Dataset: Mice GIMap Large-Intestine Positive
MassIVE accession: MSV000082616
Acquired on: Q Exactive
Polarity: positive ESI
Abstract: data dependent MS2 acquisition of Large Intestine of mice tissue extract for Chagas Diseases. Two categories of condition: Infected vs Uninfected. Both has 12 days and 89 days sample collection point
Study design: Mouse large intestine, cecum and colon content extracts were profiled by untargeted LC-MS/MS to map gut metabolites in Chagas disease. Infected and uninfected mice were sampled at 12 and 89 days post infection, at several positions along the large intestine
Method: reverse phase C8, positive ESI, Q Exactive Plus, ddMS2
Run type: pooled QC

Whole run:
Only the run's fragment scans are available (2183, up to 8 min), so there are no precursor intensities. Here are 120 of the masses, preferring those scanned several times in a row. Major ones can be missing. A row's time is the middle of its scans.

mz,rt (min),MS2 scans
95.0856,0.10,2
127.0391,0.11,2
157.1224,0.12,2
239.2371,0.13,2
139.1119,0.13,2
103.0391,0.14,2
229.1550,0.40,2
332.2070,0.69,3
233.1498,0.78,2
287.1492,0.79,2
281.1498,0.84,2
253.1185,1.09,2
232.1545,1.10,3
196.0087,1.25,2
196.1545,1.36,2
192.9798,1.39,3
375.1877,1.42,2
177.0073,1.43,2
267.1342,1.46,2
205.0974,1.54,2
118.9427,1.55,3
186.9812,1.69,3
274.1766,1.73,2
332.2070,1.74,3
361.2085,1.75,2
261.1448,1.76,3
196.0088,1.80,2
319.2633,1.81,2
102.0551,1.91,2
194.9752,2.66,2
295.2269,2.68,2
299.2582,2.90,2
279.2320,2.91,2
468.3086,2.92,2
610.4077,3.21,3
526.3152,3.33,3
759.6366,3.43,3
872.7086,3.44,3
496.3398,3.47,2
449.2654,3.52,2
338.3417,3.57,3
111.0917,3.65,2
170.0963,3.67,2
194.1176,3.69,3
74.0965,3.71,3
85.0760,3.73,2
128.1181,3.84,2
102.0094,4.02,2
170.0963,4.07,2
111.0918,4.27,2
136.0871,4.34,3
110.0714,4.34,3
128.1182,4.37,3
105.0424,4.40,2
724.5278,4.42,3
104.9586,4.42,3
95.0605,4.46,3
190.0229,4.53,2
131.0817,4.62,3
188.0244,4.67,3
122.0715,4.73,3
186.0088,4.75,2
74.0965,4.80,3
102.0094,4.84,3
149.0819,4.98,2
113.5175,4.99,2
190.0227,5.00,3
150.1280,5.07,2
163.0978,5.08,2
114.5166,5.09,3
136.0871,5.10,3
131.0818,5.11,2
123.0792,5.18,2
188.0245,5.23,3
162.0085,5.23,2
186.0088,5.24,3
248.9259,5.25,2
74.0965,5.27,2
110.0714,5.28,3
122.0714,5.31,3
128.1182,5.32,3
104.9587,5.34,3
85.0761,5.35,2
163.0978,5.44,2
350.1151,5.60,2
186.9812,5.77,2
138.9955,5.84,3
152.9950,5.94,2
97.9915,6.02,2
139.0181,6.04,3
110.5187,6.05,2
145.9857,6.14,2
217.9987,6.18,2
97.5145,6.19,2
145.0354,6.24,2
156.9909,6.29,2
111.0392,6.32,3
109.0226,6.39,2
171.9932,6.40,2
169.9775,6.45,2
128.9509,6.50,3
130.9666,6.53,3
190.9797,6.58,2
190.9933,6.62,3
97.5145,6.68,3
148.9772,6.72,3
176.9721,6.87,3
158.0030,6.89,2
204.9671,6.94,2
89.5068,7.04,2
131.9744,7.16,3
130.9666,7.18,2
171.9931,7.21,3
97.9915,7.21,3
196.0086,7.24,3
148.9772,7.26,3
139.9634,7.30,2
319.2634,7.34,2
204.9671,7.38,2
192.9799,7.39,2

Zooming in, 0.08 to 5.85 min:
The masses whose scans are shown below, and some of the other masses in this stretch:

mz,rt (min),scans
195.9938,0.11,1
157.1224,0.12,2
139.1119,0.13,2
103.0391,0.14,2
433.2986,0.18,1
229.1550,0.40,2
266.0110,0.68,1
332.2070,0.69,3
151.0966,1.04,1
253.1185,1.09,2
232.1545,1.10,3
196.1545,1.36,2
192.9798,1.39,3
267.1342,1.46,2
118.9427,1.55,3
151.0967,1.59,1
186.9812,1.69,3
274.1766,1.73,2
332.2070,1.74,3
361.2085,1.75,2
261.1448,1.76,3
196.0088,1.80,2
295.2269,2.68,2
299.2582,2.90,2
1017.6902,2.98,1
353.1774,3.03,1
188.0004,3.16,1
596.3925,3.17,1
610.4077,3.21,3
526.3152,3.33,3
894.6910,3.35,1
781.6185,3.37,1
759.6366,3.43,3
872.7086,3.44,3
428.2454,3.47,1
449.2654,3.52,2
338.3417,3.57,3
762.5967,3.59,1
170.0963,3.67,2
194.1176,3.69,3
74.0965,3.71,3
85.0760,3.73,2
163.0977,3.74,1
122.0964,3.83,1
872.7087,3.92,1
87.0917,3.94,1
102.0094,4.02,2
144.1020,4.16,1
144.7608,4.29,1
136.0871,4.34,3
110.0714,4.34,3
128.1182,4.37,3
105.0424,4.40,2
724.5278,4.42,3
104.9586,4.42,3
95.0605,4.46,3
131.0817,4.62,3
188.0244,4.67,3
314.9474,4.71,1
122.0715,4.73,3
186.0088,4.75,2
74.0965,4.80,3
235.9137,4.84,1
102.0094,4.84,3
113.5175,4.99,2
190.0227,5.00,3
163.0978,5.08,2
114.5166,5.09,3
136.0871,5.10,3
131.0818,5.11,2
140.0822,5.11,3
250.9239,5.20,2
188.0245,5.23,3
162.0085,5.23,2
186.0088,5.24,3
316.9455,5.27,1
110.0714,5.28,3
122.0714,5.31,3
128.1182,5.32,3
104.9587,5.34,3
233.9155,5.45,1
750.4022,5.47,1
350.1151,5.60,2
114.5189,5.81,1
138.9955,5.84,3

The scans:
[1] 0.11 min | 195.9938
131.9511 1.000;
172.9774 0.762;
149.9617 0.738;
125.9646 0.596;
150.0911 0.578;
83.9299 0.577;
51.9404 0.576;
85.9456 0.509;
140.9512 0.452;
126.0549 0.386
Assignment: No formula scored well. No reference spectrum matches.

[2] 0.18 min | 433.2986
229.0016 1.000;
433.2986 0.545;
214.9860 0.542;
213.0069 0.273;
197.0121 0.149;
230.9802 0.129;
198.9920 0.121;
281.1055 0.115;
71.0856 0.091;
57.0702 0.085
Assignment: Fragments with one fitting formula: 71.0856 C5H11+, 57.0702 C4H9+. No formula scored well. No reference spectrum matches.

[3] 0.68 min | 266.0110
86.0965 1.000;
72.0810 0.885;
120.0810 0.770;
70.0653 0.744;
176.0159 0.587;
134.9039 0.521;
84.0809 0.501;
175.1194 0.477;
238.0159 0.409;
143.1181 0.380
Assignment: Mass differences fit CO to 238.0159. No formula scored well. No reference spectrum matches.

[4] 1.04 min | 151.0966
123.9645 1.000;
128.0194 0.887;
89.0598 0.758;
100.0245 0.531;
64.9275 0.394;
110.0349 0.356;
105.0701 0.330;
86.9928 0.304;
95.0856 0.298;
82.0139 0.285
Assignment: Composition C6H15O4+; not identified further.

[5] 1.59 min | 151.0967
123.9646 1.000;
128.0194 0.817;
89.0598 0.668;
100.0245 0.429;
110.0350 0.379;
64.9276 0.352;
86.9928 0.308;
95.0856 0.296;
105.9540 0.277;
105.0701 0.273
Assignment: Composition C6H15O4+; not identified further.

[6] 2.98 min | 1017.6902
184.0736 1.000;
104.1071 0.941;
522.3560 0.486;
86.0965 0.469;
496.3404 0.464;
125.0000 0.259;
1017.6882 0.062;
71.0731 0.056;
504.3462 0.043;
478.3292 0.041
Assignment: Fragments with one fitting formula: 104.1071 C5H14NO+, 86.0965 C5H12N+. Commonly read as 104.1071 (choline), though other structures fit. No formula scored well. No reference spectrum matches.

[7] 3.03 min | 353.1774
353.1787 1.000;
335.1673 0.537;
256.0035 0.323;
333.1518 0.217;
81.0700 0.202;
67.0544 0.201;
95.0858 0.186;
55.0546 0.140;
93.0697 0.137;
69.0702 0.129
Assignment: Mass differences fit H2O to 335.1673. Fragments with one fitting formula: 95.0858 C7H11+, 93.0697 C7H9+, 81.0700 C6H9+, 69.0702 C5H9+, 67.0544 C5H7+, 55.0546 C4H7+. No formula scored well. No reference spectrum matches.

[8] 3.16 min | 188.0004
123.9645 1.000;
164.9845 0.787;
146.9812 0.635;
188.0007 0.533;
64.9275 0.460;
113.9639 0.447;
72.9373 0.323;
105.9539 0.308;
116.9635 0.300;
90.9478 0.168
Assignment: Likely inorganic or metal-containing ion. Estimated probability 0.80.

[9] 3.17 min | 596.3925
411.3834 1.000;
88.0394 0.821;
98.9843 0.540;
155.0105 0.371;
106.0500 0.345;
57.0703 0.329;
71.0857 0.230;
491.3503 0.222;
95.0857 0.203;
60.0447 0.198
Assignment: Tentatively the lipid LPS 23:0 (C29H58NO9P, [M+H]+). Estimated probability 0.65.
Annotated peaks: 57.0703 C4H9+ | 60.0447 C2H6NO+ | 71.0857 C5H11+ | 88.0394 C3H6NO2+ | 95.0857 C7H11+ | 98.9843 H4O4P+ | 106.0500 C3H8NO3+ | 155.0105 C3H8O5P+ | 411.3834 C26H51O3+ (C3H8NO6P lost) | 491.3503 C26H52O6P+ (C3H7NO3 lost)

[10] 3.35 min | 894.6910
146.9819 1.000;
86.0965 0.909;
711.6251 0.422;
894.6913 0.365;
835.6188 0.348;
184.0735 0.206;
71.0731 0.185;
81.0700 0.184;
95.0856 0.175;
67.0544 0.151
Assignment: Ion C50H98NNaO8P+, likely [M+Na]+ of C50H98NO8P; structure open. Estimated probability 0.79. Class: Glycerophospholipids.
Annotated peaks: 67.0544 C5H7+ | 81.0700 C6H9+ | 86.0965 C5H12N+ | 95.0856 C7H11+ | 146.9819 C2H5NaO4P+ | 711.6251 C45H84NaO4+ (C5H14NO4P lost) | 835.6188 C47H89NaO8P+ (C3H9N lost) | 894.6913 precursor

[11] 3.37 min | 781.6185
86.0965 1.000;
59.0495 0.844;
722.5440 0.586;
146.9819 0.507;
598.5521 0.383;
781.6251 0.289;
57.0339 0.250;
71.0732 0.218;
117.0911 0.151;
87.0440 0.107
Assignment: Likely the lipid SM 38:1;O2 (C43H87N2O6P, [M+Na]+). Estimated probability 0.87.
Annotated peaks: 57.0339 C3H5O+ | 59.0495 C3H7O+ | 86.0965 C5H12N+ | 87.0440 C4H7O2+ | 117.0911 C6H13O2+ | 146.9819 C2H5NaO4P+ | 598.5521 C38H73NNaO2+ (C5H14NO4P lost) | 781.6251 precursor

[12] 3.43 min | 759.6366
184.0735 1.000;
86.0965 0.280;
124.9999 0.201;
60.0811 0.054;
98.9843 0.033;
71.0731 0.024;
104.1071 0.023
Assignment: Comes out with scan 11, and the two masses fit one molecule, C43H87N2O6P, as [M+Na]+ there and [M+H]+ here. SM 38:1;O2, C43H87N2O6P, [M+H]+; sphingomyelin by its class-specific fragments.
Annotated peaks: 60.0811 C3H10N+ | 86.0965 C5H12N+ | 124.9999 C2H6O4P+ | 184.0735 C5H15NO4P+

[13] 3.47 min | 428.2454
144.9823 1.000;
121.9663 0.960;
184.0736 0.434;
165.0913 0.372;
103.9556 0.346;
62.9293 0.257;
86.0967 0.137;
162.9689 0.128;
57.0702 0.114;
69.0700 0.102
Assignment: Fragments with one fitting formula: 165.0913 C10H13O2+, 86.0967 C5H12N+, 69.0700 C5H9+, 57.0702 C4H9+. No formula scored well. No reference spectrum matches.

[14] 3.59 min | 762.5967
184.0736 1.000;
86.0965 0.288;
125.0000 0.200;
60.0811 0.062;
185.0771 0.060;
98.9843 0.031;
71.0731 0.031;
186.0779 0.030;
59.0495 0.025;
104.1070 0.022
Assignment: Fragments with one fitting formula: 86.0965 C5H12N+, 60.0811 C3H10N+. No formula scored well. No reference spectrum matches.

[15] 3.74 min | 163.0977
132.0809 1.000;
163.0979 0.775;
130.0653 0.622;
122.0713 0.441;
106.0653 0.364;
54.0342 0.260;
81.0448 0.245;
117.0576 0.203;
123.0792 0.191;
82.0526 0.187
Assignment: Composition C8H11N4+; not identified further.

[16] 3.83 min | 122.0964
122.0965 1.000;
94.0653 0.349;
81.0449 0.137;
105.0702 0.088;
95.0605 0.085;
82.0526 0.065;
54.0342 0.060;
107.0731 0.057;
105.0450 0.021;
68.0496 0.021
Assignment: Ion C8H12N+, likely [M+H]+ of C8H11N; structure open. Estimated probability 0.98.
Candidates for C8H11N [M+H]+, with the chance of each: 4-ethylaniline, CCc1ccc(N)cc1, p=7% | 2-Ethylaniline, CCc1ccccc1N, p=5% | other, p=88%
Annotated peaks: 54.0342 C3H4N+ (C5H8 lost) | 68.0496 C4H6N+ (C4H6 lost) | 94.0653 C6H8N+ (C2H4 lost) | 105.0702 C8H9+ (NH3 lost) | 107.0731 C7H9N+• | 122.0965 precursor

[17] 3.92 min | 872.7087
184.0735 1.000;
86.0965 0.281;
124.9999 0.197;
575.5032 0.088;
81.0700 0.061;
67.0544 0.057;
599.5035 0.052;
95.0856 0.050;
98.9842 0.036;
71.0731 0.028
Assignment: [M+H]+ of PC 42:1, C50H98NO8P (rule-based lipid annotation).
Annotated peaks: 67.0544 C5H7+ | 81.0700 C6H9+ | 86.0965 C5H12N+ | 95.0856 C7H11+ | 124.9999 C2H6O4P+ | 184.0735 C5H15NO4P+ | 575.5032 C37H67O4+

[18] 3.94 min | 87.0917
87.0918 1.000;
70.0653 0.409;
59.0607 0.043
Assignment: Ion C4H11N2+, likely [M+H]+ of C4H10N2; structure open. Estimated probability 0.95.
Candidates for C4H10N2 [M+H]+, with the chance of each: Piperazine, C1CNCCN1, p=19% | pyrrolidin-3-amine, NC1CCNC1, p=19% | other, p=62%
Annotated peaks: 59.0607 C2H7N2+ (C2H4 lost) | 70.0653 C4H8N+ (NH3 lost) | 87.0918 precursor

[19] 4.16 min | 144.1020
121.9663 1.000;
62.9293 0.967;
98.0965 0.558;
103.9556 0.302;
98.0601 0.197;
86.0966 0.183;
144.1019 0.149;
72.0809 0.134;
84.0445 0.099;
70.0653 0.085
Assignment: Composition C7H14NO2+; not identified further. Much of the strong signal is not assigned to this ion.

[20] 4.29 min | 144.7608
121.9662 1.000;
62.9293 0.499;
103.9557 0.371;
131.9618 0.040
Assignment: Likely inorganic or metal-containing ion. Estimated probability 0.80.

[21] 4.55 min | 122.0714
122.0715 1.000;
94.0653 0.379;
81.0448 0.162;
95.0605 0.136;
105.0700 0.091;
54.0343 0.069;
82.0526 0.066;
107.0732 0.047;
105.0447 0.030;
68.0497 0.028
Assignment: Composition C6H8N3+; not identified further.

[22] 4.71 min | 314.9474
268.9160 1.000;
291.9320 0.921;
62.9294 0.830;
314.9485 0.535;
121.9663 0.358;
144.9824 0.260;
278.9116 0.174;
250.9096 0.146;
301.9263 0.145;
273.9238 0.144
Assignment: Likely inorganic or metal-containing ion. Estimated probability 0.80.

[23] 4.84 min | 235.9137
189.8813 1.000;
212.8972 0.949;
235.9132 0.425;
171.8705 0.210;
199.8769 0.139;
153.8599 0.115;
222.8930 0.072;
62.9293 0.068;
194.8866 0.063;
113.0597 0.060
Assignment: Likely inorganic or metal-containing ion. Estimated probability 0.80.

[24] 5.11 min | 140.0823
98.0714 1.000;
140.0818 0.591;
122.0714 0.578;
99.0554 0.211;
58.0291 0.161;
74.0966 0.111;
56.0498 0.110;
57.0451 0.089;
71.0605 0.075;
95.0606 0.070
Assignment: Ion C6H10N3O+, likely [M+H]+ of C6H9N3O; structure open. Estimated probability 0.84.
Annotated peaks: 56.0498 C3H6N+ (C3H4N2O lost) | 57.0451 C2H5N2+ (C4H5NO lost) | 58.0291 C2H4NO+ (C4H6N2 lost) | 71.0605 C3H7N2+ (C3H3NO lost) | 95.0606 C5H7N2+ (CH3NO lost) | 98.0714 C4H8N3+ (C2H2O lost) | 99.0554 C4H7N2O+ (C2H3N lost) | 122.0714 C6H8N3+ (H2O lost) | 140.0818 precursor

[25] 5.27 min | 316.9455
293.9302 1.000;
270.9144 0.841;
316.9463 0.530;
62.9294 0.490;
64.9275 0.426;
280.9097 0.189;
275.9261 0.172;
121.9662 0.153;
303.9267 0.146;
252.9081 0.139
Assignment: Likely inorganic or metal-containing ion. Estimated probability 0.80.

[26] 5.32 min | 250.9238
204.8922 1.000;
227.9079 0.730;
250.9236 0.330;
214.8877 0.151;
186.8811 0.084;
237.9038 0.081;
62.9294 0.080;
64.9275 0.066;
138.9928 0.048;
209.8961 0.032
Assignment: Likely inorganic or metal-containing ion. Estimated probability 0.80.

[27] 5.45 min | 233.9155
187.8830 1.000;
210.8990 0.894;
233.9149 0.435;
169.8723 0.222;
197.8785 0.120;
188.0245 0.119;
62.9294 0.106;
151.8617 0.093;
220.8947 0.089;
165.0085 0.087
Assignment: Likely inorganic or metal-containing ion. Estimated probability 0.80.

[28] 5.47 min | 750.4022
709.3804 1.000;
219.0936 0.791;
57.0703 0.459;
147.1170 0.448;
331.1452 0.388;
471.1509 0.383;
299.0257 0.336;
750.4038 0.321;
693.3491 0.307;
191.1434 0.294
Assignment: Fragments with one fitting formula: 147.1170 C11H15+, 57.0703 C4H9+. No formula scored well. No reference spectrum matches.

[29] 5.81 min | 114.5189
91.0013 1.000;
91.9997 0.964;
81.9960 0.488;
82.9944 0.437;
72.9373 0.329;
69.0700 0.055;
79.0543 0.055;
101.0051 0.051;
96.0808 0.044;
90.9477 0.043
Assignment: No formula scored well. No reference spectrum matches.

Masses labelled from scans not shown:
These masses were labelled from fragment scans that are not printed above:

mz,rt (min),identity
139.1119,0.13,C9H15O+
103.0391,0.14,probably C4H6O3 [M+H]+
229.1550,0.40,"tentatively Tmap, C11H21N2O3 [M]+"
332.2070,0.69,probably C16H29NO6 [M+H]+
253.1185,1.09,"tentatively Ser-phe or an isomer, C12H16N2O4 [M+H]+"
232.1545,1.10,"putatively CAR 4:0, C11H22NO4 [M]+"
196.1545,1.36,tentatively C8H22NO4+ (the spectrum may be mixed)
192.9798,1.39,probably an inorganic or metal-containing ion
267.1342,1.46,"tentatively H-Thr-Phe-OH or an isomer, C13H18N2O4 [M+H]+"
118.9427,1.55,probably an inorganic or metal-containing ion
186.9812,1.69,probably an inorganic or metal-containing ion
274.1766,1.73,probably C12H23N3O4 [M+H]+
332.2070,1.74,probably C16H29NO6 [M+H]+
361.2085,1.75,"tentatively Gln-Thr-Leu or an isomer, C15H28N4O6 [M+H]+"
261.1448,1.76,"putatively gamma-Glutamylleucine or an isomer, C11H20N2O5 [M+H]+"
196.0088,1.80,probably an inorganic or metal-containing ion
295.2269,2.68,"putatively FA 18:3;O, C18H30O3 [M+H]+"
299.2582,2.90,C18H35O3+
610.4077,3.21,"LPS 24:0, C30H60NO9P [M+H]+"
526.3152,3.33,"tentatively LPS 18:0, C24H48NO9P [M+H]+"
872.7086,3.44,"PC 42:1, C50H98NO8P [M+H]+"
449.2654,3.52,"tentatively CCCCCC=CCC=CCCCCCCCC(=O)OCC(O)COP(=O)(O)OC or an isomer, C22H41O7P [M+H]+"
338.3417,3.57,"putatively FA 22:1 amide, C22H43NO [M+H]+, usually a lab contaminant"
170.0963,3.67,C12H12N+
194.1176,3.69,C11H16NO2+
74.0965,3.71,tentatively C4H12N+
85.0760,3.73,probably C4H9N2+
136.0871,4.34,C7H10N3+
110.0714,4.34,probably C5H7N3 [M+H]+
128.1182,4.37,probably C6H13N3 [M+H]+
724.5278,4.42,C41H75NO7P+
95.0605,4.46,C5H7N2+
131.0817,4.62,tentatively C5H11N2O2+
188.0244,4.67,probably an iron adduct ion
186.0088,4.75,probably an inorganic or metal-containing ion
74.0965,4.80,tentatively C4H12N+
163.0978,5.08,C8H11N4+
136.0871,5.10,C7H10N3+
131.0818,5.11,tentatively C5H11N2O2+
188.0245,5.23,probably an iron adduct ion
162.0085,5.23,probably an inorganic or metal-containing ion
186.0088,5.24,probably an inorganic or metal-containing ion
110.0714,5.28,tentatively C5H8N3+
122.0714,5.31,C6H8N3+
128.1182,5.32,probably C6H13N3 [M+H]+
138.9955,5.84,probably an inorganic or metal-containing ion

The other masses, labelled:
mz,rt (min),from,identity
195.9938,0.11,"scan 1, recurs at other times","no label (perhaps background, or a peak's tail)"
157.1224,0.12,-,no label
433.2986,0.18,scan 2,no label
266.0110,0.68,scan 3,no label
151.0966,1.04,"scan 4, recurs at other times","probably C6H15O4+ (perhaps background, or a peak's tail)"
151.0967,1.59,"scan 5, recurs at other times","probably C6H15O4+ (perhaps background, or a peak's tail)"
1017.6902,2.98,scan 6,no label
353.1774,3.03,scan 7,no label
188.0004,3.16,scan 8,probably an inorganic or metal-containing ion
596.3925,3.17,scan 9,"tentatively LPS 23:0, C29H58NO9P [M+H]+"
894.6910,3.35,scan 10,probably C50H98NO8P [M+Na]+
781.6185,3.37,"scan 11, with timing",probably [M+Na]+ of the molecule that gives 759.6366 (SM 38:1;O2)
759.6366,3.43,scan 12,"SM 38:1;O2, C43H87N2O6P [M+H]+"
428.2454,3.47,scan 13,no label
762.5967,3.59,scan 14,no label
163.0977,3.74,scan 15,probably C8H11N4+
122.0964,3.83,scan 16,probably C8H11N [M+H]+
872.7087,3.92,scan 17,"PC 42:1, C50H98NO8P [M+H]+"
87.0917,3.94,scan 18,probably C4H10N2 [M+H]+
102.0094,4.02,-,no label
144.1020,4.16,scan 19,probably C7H14NO2+ (the spectrum may be mixed)
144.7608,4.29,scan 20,probably an inorganic or metal-containing ion
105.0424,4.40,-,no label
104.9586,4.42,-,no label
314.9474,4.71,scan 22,probably an inorganic or metal-containing ion
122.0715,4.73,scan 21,probably C6H8N3+
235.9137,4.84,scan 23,probably an inorganic or metal-containing ion
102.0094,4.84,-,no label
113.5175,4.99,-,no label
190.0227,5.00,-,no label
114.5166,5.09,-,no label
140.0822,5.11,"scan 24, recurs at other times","probably C6H9N3O [M+H]+ (perhaps background, or a peak's tail)"
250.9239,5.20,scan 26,probably an inorganic or metal-containing ion
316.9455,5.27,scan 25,probably an inorganic or metal-containing ion
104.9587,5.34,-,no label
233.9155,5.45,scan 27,probably an inorganic or metal-containing ion
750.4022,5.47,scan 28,no label
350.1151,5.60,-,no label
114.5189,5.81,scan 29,no label

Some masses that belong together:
- At 3.43 min, 2 masses probably come from one molecule, SM 38:1;O2 (C43H87N2O6P): 759.6366 [M+H]+ and 781.6185 [M+Na]+.